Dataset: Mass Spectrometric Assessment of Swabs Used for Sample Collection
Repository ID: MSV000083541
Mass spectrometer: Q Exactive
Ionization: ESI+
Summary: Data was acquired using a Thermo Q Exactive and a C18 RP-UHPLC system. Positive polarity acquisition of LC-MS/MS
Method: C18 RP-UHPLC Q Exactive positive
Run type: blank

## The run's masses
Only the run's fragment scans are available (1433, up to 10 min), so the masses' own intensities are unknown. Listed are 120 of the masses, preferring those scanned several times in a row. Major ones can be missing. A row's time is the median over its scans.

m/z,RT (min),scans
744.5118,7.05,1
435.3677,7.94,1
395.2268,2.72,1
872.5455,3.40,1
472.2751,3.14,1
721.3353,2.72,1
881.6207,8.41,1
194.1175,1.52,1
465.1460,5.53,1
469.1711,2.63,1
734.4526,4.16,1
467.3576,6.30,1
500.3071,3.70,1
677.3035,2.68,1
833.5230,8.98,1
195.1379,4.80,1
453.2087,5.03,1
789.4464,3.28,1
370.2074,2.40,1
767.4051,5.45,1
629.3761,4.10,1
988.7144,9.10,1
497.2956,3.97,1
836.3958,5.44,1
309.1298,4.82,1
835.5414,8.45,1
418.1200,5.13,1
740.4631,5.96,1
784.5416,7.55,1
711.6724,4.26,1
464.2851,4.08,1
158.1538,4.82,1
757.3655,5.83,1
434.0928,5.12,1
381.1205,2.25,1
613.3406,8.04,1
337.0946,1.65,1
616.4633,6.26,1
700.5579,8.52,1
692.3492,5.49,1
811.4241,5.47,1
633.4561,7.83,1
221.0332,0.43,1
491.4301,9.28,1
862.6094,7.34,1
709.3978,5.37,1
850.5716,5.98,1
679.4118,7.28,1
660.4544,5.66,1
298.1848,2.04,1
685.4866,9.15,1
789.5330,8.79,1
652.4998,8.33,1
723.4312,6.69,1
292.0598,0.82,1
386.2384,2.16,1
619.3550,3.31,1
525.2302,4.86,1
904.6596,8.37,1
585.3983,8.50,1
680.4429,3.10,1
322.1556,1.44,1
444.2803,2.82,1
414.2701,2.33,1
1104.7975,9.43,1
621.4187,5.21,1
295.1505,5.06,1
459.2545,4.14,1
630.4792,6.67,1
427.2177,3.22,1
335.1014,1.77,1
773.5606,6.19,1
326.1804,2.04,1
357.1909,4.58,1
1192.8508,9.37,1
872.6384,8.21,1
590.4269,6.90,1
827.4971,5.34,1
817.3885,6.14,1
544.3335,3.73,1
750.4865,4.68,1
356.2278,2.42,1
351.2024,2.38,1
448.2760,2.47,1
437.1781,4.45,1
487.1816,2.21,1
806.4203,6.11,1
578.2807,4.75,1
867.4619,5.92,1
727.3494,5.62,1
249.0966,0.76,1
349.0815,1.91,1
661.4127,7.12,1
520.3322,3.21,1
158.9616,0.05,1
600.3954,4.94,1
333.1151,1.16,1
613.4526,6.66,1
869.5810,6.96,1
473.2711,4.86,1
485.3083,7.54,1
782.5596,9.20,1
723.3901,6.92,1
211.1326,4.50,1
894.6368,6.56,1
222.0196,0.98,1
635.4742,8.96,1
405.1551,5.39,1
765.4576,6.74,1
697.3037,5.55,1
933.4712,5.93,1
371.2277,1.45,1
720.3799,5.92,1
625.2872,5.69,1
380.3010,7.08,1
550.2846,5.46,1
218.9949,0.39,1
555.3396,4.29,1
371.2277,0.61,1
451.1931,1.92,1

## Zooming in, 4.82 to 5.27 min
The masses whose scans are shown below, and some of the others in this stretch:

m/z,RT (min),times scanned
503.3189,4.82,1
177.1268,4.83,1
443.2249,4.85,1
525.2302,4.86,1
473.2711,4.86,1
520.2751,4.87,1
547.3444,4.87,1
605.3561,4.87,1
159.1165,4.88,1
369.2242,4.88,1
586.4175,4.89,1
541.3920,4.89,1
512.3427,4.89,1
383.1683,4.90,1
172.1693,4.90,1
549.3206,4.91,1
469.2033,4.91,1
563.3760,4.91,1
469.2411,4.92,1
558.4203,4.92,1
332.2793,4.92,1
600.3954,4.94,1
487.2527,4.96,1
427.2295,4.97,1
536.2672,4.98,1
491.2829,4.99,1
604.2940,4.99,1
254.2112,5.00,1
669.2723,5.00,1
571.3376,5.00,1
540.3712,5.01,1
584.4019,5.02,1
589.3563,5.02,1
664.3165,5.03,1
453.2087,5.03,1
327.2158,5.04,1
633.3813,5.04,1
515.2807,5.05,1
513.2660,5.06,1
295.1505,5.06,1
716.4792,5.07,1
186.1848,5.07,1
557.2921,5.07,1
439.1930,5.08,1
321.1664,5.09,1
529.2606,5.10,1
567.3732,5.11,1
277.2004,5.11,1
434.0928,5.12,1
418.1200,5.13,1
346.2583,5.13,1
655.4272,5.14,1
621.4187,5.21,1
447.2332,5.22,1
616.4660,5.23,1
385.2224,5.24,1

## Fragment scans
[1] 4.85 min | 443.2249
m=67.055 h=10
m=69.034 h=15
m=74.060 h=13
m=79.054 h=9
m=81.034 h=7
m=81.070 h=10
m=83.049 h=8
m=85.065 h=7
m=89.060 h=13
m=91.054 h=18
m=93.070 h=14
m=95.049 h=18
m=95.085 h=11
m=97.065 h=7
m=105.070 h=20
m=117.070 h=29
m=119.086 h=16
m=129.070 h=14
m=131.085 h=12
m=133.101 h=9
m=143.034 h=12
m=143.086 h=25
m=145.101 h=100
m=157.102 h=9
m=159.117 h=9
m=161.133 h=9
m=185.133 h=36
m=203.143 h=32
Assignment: Likely formula C22H34O9 ([M+H]+, ion C22H35O9+). Estimated probability 0.85.
Peak assignments:
- 203.143 = C14H19O+
- 185.133 = C14H17+
- 161.133 = C12H17+
- 159.117 = C12H15+
- 157.102 = C12H13+
- 145.101 = C11H13+
- 143.086 = C11H11+
- 143.034 = C6H7O4+
- 131.085 = C10H11+
- 129.070 = C10H9+
- 119.086 = C9H11+
- 117.070 = C9H9+
- 105.070 = C8H9+
- 97.065 = C6H9O+
- 95.085 = C7H11+
- 95.049 = C6H7O+
- 93.070 = C7H9+
- 91.054 = C7H7+
- 89.060 = C4H9O2+
- 85.065 = C5H9O+
- 83.049 = C5H7O+
- 81.070 = C6H9+
- 81.034 = C5H5O+
- 79.054 = C6H7+
- 69.034 = C4H5O+
- 67.055 = C5H7+

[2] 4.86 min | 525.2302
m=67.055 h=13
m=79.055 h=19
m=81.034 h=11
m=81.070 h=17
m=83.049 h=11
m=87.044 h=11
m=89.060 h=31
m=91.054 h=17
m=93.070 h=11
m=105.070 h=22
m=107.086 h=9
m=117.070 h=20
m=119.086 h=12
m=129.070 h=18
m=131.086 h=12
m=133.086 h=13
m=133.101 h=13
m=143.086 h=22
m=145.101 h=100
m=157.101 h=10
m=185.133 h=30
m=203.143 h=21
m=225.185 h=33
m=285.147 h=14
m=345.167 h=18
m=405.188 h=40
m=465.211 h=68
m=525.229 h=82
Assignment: Likely formula C24H38O11 ([M+Na]+, ion C24H38NaO11+). Estimated probability 0.77.
Peak assignments:
- 525.229 = C24H38NaO11+ precursor
- 465.211 = C22H34NaO9+ (loss of C2H4O2)
- 405.188 = C20H30NaO7+ (loss of C4H8O4)
- 345.167 = C18H26NaO5+ (loss of C6H12O6)
- 285.147 = C16H22NaO3+
- 225.185 = C14H25O2+
- 203.143 = C14H19O+
- 185.133 = C14H17+
- 157.101 = C12H13+
- 145.101 = C11H13+
- 143.086 = C11H11+
- 131.086 = C10H11+
- 129.070 = C10H9+
- 119.086 = C9H11+
- 117.070 = C9H9+
- 107.086 = C8H11+
- 105.070 = C8H9+
- 93.070 = C7H9+
- 91.054 = C7H7+
- 89.060 = C4H9O2+
- 87.044 = C4H7O2+
- 83.049 = C5H7O+
- 81.070 = C6H9+
- 81.034 = C5H5O+
- 79.055 = C6H7+
- 67.055 = C5H7+

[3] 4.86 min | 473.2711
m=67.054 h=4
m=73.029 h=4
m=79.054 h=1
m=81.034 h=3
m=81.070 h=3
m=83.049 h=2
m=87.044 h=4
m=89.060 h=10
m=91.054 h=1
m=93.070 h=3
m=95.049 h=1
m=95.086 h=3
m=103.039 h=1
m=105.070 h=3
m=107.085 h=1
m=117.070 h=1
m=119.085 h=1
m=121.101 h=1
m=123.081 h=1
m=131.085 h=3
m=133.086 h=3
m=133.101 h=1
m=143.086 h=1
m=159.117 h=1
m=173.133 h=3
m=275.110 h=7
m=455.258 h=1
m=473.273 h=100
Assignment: Best ion formula, uncertain: C22H42NaO9+. This ion alone may not settle the call. Estimated probability 0.71.
Peak assignments:
- 473.273 = C22H42NaO9+ precursor
- 275.110 = C10H20NaO7+ (loss of C12H22O2)
- 173.133 = C13H17+
- 159.117 = C12H15+
- 143.086 = C11H11+
- 131.085 = C10H11+
- 123.081 = C8H11O+
- 121.101 = C9H13+
- 119.085 = C9H11+
- 117.070 = C9H9+
- 107.085 = C8H11+
- 105.070 = C8H9+
- 103.039 = C4H7O3+
- 95.086 = C7H11+
- 95.049 = C6H7O+
- 93.070 = C7H9+
- 91.054 = C7H7+
- 89.060 = C4H9O2+
- 87.044 = C4H7O2+
- 83.049 = C5H7O+
- 81.070 = C6H9+
- 81.034 = C5H5O+
- 79.054 = C6H7+
- 73.029 = C3H5O2+
- 67.054 = C5H7+

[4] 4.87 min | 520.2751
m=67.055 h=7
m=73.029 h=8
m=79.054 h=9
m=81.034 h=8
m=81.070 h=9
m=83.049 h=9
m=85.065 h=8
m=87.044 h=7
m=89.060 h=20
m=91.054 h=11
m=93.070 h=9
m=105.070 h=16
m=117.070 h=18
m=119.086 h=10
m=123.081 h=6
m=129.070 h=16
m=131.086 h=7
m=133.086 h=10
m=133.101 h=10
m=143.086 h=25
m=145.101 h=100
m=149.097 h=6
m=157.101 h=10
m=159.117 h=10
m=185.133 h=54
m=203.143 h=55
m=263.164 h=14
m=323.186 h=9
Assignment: Appears at about the same time as scan 2, and together they fit one molecule, C24H38O11, as [M+Na]+ there and [M+NH4]+ here. The ion is then C24H42NO11+.
Peak assignments:
- 323.186 = C18H27O5+ (loss of C6H15NO6)
- 263.164 = C16H23O3+
- 203.143 = C14H19O+
- 185.133 = C14H17+
- 159.117 = C12H15+
- 157.101 = C12H13+
- 149.097 = C10H13O+
- 145.101 = C11H13+
- 143.086 = C11H11+
- 131.086 = C10H11+
- 129.070 = C10H9+
- 123.081 = C8H11O+
- 119.086 = C9H11+
- 117.070 = C9H9+
- 105.070 = C8H9+
- 93.070 = C7H9+
- 91.054 = C7H7+
- 89.060 = C4H9O2+
- 87.044 = C4H7O2+
- 85.065 = C5H9O+
- 83.049 = C5H7O+
- 81.070 = C6H9+
- 81.034 = C5H5O+
- 79.054 = C6H7+
- 73.029 = C3H5O2+
- 67.055 = C5H7+

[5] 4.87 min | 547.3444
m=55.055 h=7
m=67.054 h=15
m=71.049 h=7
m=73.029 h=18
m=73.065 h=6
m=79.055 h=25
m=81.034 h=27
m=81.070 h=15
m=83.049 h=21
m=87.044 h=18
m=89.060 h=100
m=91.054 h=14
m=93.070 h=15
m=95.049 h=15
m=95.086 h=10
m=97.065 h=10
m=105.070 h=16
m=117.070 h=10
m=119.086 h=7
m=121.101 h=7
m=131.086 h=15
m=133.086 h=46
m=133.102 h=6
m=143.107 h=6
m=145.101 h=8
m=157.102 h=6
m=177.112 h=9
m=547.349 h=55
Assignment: Best ion formula, uncertain: C26H52NaO10+. This ion alone may not settle the call. Estimated probability 0.53.
Peak assignments:
- 547.349 = C26H52NaO10+ precursor
- 157.102 = C12H13+
- 145.101 = C11H13+
- 143.107 = C8H15O2+
- 131.086 = C10H11+
- 121.101 = C9H13+
- 119.086 = C9H11+
- 117.070 = C9H9+
- 105.070 = C8H9+
- 97.065 = C6H9O+
- 95.086 = C7H11+
- 95.049 = C6H7O+
- 93.070 = C7H9+
- 91.054 = C7H7+
- 89.060 = C4H9O2+
- 87.044 = C4H7O2+
- 83.049 = C5H7O+
- 81.070 = C6H9+
- 81.034 = C5H5O+
- 79.055 = C6H7+
- 73.065 = C4H9O+
- 73.029 = C3H5O2+
- 71.049 = C4H7O+
- 67.054 = C5H7+
- 55.055 = C4H7+

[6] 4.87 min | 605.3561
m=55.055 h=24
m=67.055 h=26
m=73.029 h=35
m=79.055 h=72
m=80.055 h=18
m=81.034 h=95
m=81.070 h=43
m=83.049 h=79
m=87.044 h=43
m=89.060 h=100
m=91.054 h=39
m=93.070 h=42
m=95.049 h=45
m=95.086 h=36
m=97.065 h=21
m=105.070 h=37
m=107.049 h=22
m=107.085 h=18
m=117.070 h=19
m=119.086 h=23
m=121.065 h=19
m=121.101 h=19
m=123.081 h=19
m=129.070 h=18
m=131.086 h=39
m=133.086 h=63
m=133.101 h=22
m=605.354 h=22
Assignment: Fragments with one fitting formula: 131.086 C10H11+, 129.070 C10H9+, 123.081 C8H11O+, 121.101 C9H13+, 121.065 C8H9O+, 119.086 C9H11+, 117.070 C9H9+, 107.085 C8H11+, 107.049 C7H7O+, 105.070 C8H9+, 97.065 C6H9O+, 95.086 C7H11+, 95.049 C6H7O+, 93.070 C7H9+, 91.054 C7H7+, 89.060 C4H9O2+, 87.044 C4H7O2+, 83.049 C5H7O+, 81.070 C6H9+, 81.034 C5H5O+, 79.055 C6H7+, 73.029 C3H5O2+, 67.055 C5H7+, 55.055 C4H7+. Often a marker: 91.054 (benzyl or tropylium), 89.060 (polyethylene glycol unit); isomers are possible.

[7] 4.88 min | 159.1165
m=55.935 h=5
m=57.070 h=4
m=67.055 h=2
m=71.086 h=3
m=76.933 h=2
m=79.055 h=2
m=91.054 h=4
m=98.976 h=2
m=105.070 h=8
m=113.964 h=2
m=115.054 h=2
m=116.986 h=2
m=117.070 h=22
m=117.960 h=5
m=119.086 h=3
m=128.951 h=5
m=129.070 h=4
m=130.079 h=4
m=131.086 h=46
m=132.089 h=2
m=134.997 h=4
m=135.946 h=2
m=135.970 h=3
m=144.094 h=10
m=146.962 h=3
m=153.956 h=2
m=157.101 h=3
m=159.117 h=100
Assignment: The ion is C12H15+. Estimated probability 1.00.
Chance of each structure for C12H16O [M+H-H2O]+:
- 4,6-dimethyl-1,2,3,4-tetrahydronaphthalen-1-ol, Cc1ccc2c(c1)C(C)CCC2O: 9%
- 1,6-dimethyl-3,4-dihydro-2H-naphthalen-1-ol, Cc1ccc2c(c1)CCCC2(C)O: 9%
- 4,5-dimethyl-1,2,3,4-tetrahydronaphthalen-1-ol, Cc1cccc2c1C(C)CCC2O: 5%
- 2,2,5-trimethyl-1,3-dihydroinden-1-ol, Cc1ccc2c(c1)CC(C)(C)C2O: 3%
- other: 74%
Peak assignments:
- 159.117 = C12H15+ precursor
- 144.094 = C11H12+•
- 131.086 = C10H11+ (loss of C2H4)
- 129.070 = C10H9+ (loss of C2H6)
- 119.086 = C9H11+ (loss of C3H4)
- 117.070 = C9H9+ (loss of C3H6)
- 105.070 = C8H9+ (loss of C4H6)
- 91.054 = C7H7+ (loss of C5H8)
- 71.086 = C5H11+ (loss of C7H4)
- 67.055 = C5H7+ (loss of C7H8)
- 57.070 = C4H9+ (loss of C8H6)

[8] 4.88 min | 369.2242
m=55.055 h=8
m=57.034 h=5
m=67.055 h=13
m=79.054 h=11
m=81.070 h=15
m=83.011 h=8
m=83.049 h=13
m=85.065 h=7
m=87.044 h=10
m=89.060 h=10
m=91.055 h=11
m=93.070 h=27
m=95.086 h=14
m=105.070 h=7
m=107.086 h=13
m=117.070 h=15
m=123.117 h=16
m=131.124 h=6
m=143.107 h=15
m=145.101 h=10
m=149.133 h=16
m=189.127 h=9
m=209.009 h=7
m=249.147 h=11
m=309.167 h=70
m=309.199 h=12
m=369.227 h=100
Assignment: Fragments with one fitting formula: 149.133 C11H17+, 145.101 C11H13+, 143.107 C8H15O2+, 123.117 C9H15+, 117.070 C9H9+, 107.086 C8H11+, 105.070 C8H9+, 95.086 C7H11+, 93.070 C7H9+, 91.055 C7H7+, 89.060 C4H9O2+, 87.044 C4H7O2+, 83.049 C5H7O+, 81.070 C6H9+, 79.054 C6H7+, 67.055 C5H7+, 57.034 C3H5O+, 55.055 C4H7+. Often a marker: 91.055 (benzyl or tropylium); isomers are possible.

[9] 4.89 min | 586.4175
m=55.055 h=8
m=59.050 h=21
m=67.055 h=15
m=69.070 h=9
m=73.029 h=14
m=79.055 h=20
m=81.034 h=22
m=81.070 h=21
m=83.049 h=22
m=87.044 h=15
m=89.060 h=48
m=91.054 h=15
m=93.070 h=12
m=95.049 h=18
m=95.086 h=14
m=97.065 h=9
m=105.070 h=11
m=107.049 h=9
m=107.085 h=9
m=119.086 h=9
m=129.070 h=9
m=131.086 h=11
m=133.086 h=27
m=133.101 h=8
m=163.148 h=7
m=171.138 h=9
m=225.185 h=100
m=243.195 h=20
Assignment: Likely formula C28H56O11 ([M+NH4]+, ion C28H60NO11+). A better scan would help confirm this. Estimated probability 0.87.
Peak assignments:
- 243.195 = C14H27O3+
- 225.185 = C14H25O2+
- 171.138 = C10H19O2+
- 163.148 = C12H19+
- 131.086 = C10H11+
- 129.070 = C10H9+
- 119.086 = C9H11+
- 107.085 = C8H11+
- 107.049 = C7H7O+
- 105.070 = C8H9+
- 97.065 = C6H9O+
- 95.086 = C7H11+
- 95.049 = C6H7O+
- 93.070 = C7H9+
- 91.054 = C7H7+
- 89.060 = C4H9O2+
- 87.044 = C4H7O2+
- 83.049 = C5H7O+
- 81.070 = C6H9+
- 81.034 = C5H5O+
- 79.055 = C6H7+
- 73.029 = C3H5O2+
- 69.070 = C5H9+
- 67.055 = C5H7+
- 59.050 = C3H7O+
- 55.055 = C4H7+

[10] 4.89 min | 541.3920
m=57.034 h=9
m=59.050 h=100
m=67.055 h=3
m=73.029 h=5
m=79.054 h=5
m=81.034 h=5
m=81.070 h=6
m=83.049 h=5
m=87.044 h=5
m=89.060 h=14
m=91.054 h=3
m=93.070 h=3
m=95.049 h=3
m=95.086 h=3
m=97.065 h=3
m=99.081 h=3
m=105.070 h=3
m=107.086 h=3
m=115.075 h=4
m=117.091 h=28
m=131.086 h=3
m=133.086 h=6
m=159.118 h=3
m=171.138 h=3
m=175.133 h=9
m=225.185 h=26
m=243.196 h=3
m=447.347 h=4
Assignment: Formula C27H56O10, ion [M+H]+. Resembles PPG (9) (CC(O)COC(C)COC(C)COC(C)COC(C)COC(C)COC(C)COC(C)COC(C)CO) but not peak for peak; possibly an isomer.
Peak assignments:
- 175.133 = C9H19O3+
- 117.091 = C6H13O2+
- 115.075 = C6H11O2+
- 99.081 = C6H11O+
- 59.050 = C3H7O+
- 57.034 = C3H5O+

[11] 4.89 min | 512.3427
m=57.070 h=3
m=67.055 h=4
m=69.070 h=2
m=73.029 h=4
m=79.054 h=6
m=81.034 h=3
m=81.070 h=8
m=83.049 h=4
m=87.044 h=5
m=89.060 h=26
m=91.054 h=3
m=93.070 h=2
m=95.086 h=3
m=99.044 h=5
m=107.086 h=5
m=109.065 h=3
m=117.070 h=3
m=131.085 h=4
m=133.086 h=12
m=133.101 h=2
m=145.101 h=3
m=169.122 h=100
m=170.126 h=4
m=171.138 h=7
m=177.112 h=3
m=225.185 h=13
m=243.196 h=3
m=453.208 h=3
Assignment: Likely formula C24H46O10 ([M+NH4]+, ion C24H50NO10+). Estimated probability 0.91.
Peak assignments:
- 225.185 = C14H25O2+
- 171.138 = C10H19O2+
- 169.122 = C10H17O2+
- 131.085 = C10H11+
- 107.086 = C8H11+
- 99.044 = C5H7O2+
- 89.060 = C4H9O2+
- 87.044 = C4H7O2+
- 81.070 = C6H9+
- 79.054 = C6H7+
- 73.029 = C3H5O2+

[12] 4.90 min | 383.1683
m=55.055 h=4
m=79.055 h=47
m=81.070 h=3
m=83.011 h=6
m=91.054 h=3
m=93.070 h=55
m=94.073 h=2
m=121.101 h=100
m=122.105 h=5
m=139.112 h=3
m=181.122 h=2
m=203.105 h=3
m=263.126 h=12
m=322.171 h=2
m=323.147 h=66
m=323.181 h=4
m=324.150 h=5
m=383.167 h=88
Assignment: Likely formula C17H28O8 ([M+Na]+, ion C17H28NaO8+). Estimated probability 0.95. Likely class: Carboxylic acids and derivatives.
Chance of each structure for C17H28O8 [M+Na]+:
- 4,6,8-triacetyloxynonan-2-yl acetate, CC(=O)OC(C)CC(CC(CC(C)OC(C)=O)OC(C)=O)OC(C)=O: 6%
- [(2R,3R,4R,5S)-3,4,5-triacetyloxynonan-2-yl] acetate, CCCCC(OC(C)=O)C(OC(C)=O)C(OC(C)=O)C(C)OC(C)=O: 4%
- other: 90%
Peak assignments:
- 383.167 = C17H28NaO8+ precursor
- 323.147 = C15H24NaO6+ (loss of C2H4O2)
- 263.126 = C13H20NaO4+ (loss of C4H8O4)
- 121.101 = C9H13+
- 93.070 = C7H9+
- 83.011 = C2H4NaO2+
- 79.055 = C6H7+

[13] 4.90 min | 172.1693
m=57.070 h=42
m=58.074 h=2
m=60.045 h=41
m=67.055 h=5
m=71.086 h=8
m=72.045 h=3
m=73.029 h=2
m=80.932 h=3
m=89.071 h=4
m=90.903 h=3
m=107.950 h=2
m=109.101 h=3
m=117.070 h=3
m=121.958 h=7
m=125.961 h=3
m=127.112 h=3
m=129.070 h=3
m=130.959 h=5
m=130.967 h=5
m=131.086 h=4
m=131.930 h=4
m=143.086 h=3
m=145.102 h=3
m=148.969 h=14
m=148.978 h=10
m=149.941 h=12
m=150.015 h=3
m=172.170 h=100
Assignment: Likely formula C10H21NO ([M+H]+, ion C10H22NO+). Estimated probability 0.97.
Chance of each structure for C10H21NO [M+H]+:
- N-octylacetamide, CCCCCCCCNC(C)=O: 18%
- other: 82%
Peak assignments:
- 172.170 = C10H22NO+ precursor
- 127.112 = C8H15O+ (loss of C2H7N)
- 109.101 = C8H13+
- 72.045 = C3H6NO+ (loss of C7H16)
- 71.086 = C5H11+ (loss of C5H11NO)
- 67.055 = C5H7+
- 60.045 = C2H6NO+ (loss of C8H16)
- 57.070 = C4H9+ (loss of C6H13NO)

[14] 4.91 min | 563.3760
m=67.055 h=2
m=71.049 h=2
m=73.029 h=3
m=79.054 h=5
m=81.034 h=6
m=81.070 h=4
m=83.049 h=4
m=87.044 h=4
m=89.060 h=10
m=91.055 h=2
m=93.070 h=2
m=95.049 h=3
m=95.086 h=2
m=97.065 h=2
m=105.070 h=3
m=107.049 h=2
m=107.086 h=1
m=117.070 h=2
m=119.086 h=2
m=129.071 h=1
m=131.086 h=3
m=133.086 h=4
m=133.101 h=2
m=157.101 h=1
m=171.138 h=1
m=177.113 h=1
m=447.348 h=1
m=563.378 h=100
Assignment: Comes out with scan 10, and together they fit one molecule, C27H56O10, as [M+H]+ there and [M+Na]+ here. Likely PPG (9), CC(O)COC(C)COC(C)COC(C)COC(C)COC(C)COC(C)COC(C)COC(C)CO (C27H56O10, [M+Na]+). This ion alone may not settle the call. Estimated probability 0.83.
Peak assignments:
- 563.378 = C27H56NaO10+ precursor
- 171.138 = C10H19O2+
- 157.101 = C12H13+
- 131.086 = C10H11+
- 129.071 = C10H9+
- 119.086 = C9H11+
- 117.070 = C9H9+
- 107.086 = C8H11+
- 107.049 = C7H7O+
- 105.070 = C8H9+
- 97.065 = C6H9O+
- 95.086 = C7H11+
- 95.049 = C6H7O+
- 93.070 = C7H9+
- 91.055 = C7H7+
- 89.060 = C4H9O2+ from *COC(C)CO
- 87.044 = C4H7O2+
- 83.049 = C5H7O+
- 81.070 = C6H9+
- 81.034 = C5H5O+
- 79.054 = C6H7+
- 73.029 = C3H5O2+
- 71.049 = C4H7O+
- 67.055 = C5H7+

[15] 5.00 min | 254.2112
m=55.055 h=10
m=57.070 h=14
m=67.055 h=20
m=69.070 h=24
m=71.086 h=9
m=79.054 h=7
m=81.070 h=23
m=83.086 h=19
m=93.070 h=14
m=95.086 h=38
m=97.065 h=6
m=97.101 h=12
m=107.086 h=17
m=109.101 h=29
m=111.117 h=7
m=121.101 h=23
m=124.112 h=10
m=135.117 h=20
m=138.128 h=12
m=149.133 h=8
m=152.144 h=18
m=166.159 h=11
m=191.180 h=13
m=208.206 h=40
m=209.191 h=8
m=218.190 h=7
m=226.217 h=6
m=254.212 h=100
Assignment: The ion is C15H28NO2+. Estimated probability 0.99.
Peak assignments:
- 254.212 = C15H28NO2+ precursor
- 226.217 = C14H28NO+ (loss of CO)
- 218.190 = C15H24N+ (loss of 2 H2O)
- 209.191 = C14H25O+ (loss of CH3NO)
- 208.206 = C14H26N+ (loss of CH2O2)
- 191.180 = C14H23+ (loss of CH5NO2)
- 166.159 = C11H20N+ (loss of C4H8O2)
- 152.144 = C10H18N+ (loss of C5H10O2)
- 149.133 = C11H17+ (loss of C4H11NO2)
- 138.128 = C9H16N+ (loss of C6H12O2)
- 135.117 = C10H15+ (loss of C5H13NO2)
- 124.112 = C8H14N+ (loss of C7H14O2)
- 121.101 = C9H13+ (loss of C6H15NO2)
- 111.117 = C8H15+ (loss of C7H13NO2)
- 109.101 = C8H13+ (loss of C7H15NO2)
- 107.086 = C8H11+ (loss of C7H17NO2)
- 97.101 = C7H13+ (loss of C8H15NO2)
- 97.065 = C6H9O+ (loss of C9H19NO)
- 95.086 = C7H11+ (loss of C8H17NO2)
- 93.070 = C7H9+ (loss of C8H19NO2)
- 83.086 = C6H11+ (loss of C9H17NO2)
- 81.070 = C6H9+ (loss of C9H19NO2)
- 79.054 = C6H7+ (loss of C9H21NO2)
- 71.086 = C5H11+ (loss of C10H17NO2)
- 69.070 = C5H9+ (loss of C10H19NO2)
- 67.055 = C5H7+ (loss of C10H21NO2)
- 57.070 = C4H9+ (loss of C11H19NO2)
- 55.055 = C4H7+ (loss of C11H21NO2)

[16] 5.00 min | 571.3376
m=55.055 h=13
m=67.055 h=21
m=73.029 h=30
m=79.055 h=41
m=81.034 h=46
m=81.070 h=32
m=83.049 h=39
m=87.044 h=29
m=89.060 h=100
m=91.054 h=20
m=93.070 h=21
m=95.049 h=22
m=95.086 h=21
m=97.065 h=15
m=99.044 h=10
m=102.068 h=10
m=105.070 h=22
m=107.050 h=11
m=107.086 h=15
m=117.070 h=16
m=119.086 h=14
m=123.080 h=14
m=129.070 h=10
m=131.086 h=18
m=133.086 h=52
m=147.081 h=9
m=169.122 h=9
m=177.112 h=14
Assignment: Tentative formulas, best first: C32H47N2O7+, score 0.41; C30H52O8P+, score 0.18. Fragments with one fitting formula: 131.086 C10H11+, 129.070 C10H9+, 123.080 C8H11O+, 119.086 C9H11+, 117.070 C9H9+, 107.086 C8H11+, 107.050 C7H7O+, 105.070 C8H9+, 99.044 C5H7O2+, 97.065 C6H9O+, 95.086 C7H11+, 95.049 C6H7O+, 93.070 C7H9+, 91.054 C7H7+, 89.060 C4H9O2+, 87.044 C4H7O2+, 83.049 C5H7O+, 81.070 C6H9+, 81.034 C5H5O+, 79.055 C6H7+, 73.029 C3H5O2+, 67.055 C5H7+, 55.055 C4H7+. Often a marker: 91.054 (benzyl or tropylium), 89.060 (polyethylene glycol unit); isomers are possible.

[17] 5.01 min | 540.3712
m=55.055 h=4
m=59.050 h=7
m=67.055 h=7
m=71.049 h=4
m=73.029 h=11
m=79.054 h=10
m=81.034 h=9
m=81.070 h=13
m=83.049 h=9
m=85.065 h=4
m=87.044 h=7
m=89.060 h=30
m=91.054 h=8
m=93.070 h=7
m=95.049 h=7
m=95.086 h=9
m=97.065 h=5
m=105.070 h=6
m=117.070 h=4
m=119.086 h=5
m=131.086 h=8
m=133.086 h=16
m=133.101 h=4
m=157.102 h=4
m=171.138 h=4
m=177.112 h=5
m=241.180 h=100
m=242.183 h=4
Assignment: Likely formula C26H50O10 ([M+NH4]+, ion C26H54NO10+). Estimated probability 0.94.
Peak assignments:
- 241.180 = C14H25O3+
- 157.102 = C12H13+
- 131.086 = C10H11+
- 119.086 = C9H11+
- 105.070 = C8H9+
- 97.065 = C6H9O+
- 95.086 = C7H11+
- 95.049 = C6H7O+
- 93.070 = C7H9+
- 91.054 = C7H7+
- 89.060 = C4H9O2+
- 87.044 = C4H7O2+
- 85.065 = C5H9O+
- 83.049 = C5H7O+
- 81.070 = C6H9+
- 81.034 = C5H5O+
- 79.054 = C6H7+
- 73.029 = C3H5O2+
- 71.049 = C4H7O+
- 67.055 = C5H7+
- 59.050 = C3H7O+
- 55.055 = C4H7+

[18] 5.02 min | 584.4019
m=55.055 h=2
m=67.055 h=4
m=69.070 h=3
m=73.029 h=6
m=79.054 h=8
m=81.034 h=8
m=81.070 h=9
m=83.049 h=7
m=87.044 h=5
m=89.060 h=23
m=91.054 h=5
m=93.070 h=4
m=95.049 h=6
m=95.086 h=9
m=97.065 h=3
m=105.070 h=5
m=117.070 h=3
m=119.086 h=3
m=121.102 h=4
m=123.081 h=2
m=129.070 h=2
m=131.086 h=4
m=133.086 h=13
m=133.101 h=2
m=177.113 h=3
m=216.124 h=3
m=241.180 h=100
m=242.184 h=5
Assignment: Likely formula C28H54O11 ([M+NH4]+, ion C28H58NO11+). Estimated probability 0.95.
Peak assignments:
- 241.180 = C14H25O3+
- 131.086 = C10H11+
- 105.070 = C8H9+
- 95.086 = C7H11+
- 95.049 = C6H7O+
- 91.054 = C7H7+
- 89.060 = C4H9O2+
- 87.044 = C4H7O2+
- 83.049 = C5H7O+
- 81.070 = C6H9+
- 81.034 = C5H5O+
- 79.054 = C6H7+
- 73.029 = C3H5O2+
- 67.055 = C5H7+

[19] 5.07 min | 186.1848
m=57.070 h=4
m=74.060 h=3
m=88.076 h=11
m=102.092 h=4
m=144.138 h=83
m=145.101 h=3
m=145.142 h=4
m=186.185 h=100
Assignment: Likely formula C11H23NO ([M+H]+, ion C11H24NO+). Estimated probability 0.99.
Chance of each structure for C11H23NO [M+H]+:
- N-propyloctanamide, CCCCCCCC(=O)NCCC: 23%
- N-propan-2-yloctanamide, CCCCCCCC(=O)NC(C)C: 10%
- other: 67%
Peak assignments:
- 186.185 = C11H24NO+ precursor
- 144.138 = C8H18NO+ (loss of C3H6)
- 102.092 = C5H12NO+ (loss of C6H12)
- 88.076 = C4H10NO+ (loss of C7H14)
- 57.070 = C4H9+ (loss of C7H15NO)

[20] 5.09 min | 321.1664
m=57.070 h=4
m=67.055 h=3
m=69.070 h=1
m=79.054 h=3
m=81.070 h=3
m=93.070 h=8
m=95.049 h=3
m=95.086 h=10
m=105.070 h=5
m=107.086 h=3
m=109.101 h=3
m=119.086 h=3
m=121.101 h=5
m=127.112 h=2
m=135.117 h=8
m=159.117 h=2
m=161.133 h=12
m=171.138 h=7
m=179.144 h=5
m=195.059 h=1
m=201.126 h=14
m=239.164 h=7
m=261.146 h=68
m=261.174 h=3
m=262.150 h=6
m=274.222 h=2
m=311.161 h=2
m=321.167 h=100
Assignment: Likely formula C16H26O5 ([M+Na]+, ion C16H26NaO5+). Estimated probability 0.92.
Peak assignments:
- 321.167 = C16H26NaO5+ precursor
- 261.146 = C14H22NaO3+ (loss of C2H4O2)
- 239.164 = C14H23O3+ (loss of C2H3NaO2)
- 201.126 = C12H18NaO+ (loss of C4H8O4)
- 179.144 = C12H19O+ (loss of C4H7NaO4)
- 171.138 = C10H19O2+ (loss of C6H7NaO3)
- 161.133 = C12H17+ (loss of C4H9NaO5)
- 135.117 = C10H15+ (loss of C6H11NaO5)
- 121.101 = C9H13+
- 119.086 = C9H11+
- 107.086 = C8H11+
- 105.070 = C8H9+
- 95.086 = C7H11+
- 95.049 = C6H7O+
- 93.070 = C7H9+
- 81.070 = C6H9+
- 79.054 = C6H7+
- 67.055 = C5H7+
- 57.070 = C4H9+

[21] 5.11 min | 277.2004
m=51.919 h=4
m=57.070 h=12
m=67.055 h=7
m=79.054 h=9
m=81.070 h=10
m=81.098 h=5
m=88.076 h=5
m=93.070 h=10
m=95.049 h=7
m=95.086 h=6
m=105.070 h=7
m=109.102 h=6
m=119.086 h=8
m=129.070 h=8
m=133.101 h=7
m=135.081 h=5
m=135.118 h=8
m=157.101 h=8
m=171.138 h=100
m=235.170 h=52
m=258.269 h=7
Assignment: Likely formula C14H28O5 ([M+H]+, ion C14H29O5+). Estimated probability 0.97.
Chance of each structure for C14H28O5 [M+H]+:
- 2-[2-(2-hydroxyethoxy)ethoxy]ethyl octanoate, CCCCCCCC(=O)OCCOCCOCCO: 34%
- 2-[2-(2-hydroxyethoxy)ethoxy]ethyl 2-ethylhexanoate, CCCCC(CC)C(=O)OCCOCCOCCO: 4%
- other: 62%
Peak assignments:
- 171.138 = C10H19O2+ (loss of C4H10O3)
- 135.118 = C10H15+
- 135.081 = C9H11O+
- 129.070 = C10H9+
- 119.086 = C9H11+
- 109.102 = C8H13+
- 105.070 = C8H9+
- 95.086 = C7H11+
- 95.049 = C6H7O+
- 93.070 = C7H9+
- 81.070 = C6H9+
- 79.054 = C6H7+
- 67.055 = C5H7+
- 57.070 = C4H9+

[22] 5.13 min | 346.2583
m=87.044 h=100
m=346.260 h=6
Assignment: The ion is C18H36NO5+. Estimated probability 0.99.
Peak assignments:
- 346.260 = C18H36NO5+ precursor
- 87.044 = C4H7O2+

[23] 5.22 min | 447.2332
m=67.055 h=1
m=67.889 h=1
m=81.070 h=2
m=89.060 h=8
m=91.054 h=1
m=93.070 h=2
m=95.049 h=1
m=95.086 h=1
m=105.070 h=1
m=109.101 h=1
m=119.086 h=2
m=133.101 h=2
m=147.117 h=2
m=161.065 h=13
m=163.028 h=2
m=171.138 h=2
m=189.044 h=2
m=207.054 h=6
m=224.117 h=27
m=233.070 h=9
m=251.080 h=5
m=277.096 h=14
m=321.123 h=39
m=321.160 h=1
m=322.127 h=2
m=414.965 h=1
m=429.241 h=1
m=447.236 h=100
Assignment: Possibly a dimer of the ion at 224.117. Fragments with one fitting formula: 89.060 C4H9O2+. Often a marker: 89.060 (polyethylene glycol unit); isomers are possible.

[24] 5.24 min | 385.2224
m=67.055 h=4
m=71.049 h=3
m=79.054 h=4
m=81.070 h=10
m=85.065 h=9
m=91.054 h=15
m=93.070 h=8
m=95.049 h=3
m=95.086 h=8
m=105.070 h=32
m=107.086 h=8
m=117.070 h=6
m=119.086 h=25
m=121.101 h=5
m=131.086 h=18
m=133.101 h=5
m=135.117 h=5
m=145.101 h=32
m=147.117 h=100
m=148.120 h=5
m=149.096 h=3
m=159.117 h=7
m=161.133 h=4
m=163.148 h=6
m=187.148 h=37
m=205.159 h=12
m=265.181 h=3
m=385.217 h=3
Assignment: Likely formula C20H32O7 ([M+H]+, ion C20H33O7+). Estimated probability 0.93.
Peak assignments:
- 205.159 = C14H21O+ (loss of C6H12O6)
- 187.148 = C14H19+ (loss of C6H14O7)
- 163.148 = C12H19+
- 161.133 = C12H17+
- 159.117 = C12H15+
- 147.117 = C11H15+
- 145.101 = C11H13+
- 135.117 = C10H15+
- 131.086 = C10H11+
- 121.101 = C9H13+
- 119.086 = C9H11+
- 117.070 = C9H9+
- 107.086 = C8H11+
- 105.070 = C8H9+
- 95.086 = C7H11+
- 93.070 = C7H9+
- 91.054 = C7H7+
- 85.065 = C5H9O+
- 81.070 = C6H9+
- 79.054 = C6H7+

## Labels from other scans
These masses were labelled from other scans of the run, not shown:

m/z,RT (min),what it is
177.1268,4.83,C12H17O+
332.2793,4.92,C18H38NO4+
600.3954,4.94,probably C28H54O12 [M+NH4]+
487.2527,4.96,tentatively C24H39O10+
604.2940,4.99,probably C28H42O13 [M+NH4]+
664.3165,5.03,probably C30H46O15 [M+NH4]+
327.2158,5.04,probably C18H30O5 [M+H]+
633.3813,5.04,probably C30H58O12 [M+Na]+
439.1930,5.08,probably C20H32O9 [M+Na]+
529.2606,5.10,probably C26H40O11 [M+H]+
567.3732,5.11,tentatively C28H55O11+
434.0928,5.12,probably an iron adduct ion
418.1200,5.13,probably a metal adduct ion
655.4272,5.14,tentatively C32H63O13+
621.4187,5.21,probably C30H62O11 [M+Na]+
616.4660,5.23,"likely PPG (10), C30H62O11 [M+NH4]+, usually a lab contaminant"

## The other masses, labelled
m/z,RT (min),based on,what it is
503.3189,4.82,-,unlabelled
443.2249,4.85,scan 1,probably C22H34O9 [M+H]+
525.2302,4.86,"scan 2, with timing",probably [M+Na]+ of the molecule that gives 520.2751 (C24H38O11)
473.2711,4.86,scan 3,tentatively C22H42NaO9+
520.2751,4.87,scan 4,probably C24H38O11 [M+NH4]+
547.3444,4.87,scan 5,tentatively C26H52NaO10+
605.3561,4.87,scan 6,unlabelled
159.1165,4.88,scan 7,C12H15+
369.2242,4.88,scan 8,unlabelled
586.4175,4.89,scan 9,probably C28H56O11 [M+NH4]+
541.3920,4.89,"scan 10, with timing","probably [M+H]+ of the molecule that gives 563.3760 (likely PPG (9)), usually a lab contaminant"
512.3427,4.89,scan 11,probably C24H46O10 [M+NH4]+
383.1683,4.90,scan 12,probably C17H28O8 [M+Na]+
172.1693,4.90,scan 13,probably C10H21NO [M+H]+
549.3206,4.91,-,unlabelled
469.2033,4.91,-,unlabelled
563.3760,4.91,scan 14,"likely PPG (9), C27H56O10 [M+Na]+, usually a lab contaminant"
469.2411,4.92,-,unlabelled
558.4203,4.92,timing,"probably [M+NH4]+ of the molecule that gives 563.3760 (likely PPG (9)), usually a lab contaminant"
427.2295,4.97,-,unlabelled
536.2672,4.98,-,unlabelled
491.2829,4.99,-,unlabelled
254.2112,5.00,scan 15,C15H28NO2+
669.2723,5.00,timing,probably [M+Na]+ of the molecule that gives 664.3165 (C30H46O15)
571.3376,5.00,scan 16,unlabelled
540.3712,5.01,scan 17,probably C26H50O10 [M+NH4]+
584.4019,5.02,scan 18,probably C28H54O11 [M+NH4]+
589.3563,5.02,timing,probably [M+Na]+ of the molecule that gives 584.4019 (C28H54O11)
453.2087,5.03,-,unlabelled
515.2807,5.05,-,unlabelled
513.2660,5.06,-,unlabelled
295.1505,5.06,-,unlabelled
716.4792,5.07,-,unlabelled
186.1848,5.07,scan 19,probably C11H23NO [M+H]+
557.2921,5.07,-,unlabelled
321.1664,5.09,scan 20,probably C16H26O5 [M+Na]+
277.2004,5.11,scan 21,probably C14H28O5 [M+H]+
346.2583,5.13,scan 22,C18H36NO5+
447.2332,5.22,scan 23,unlabelled
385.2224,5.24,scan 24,probably C20H32O7 [M+H]+

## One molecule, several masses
- At 4.87 min, 2 masses probably come from one molecule, C24H38O11: 520.2751 [M+NH4]+ and 525.2302 [M+Na]+.
- At 4.91 min, 3 masses probably come from one molecule, likely PPG (9) (C27H56O10), usually a lab contaminant: 563.3760 [M+Na]+, 541.3920 [M+H]+ and 558.4203 [M+NH4]+.
- At 5.02 min, 2 masses probably come from one molecule, C28H54O11: 584.4019 [M+NH4]+ and 589.3563 [M+Na]+.
- At 5.03 min, 2 masses probably come from one molecule, C30H46O15: 664.3165 [M+NH4]+ and 669.2723 [M+Na]+.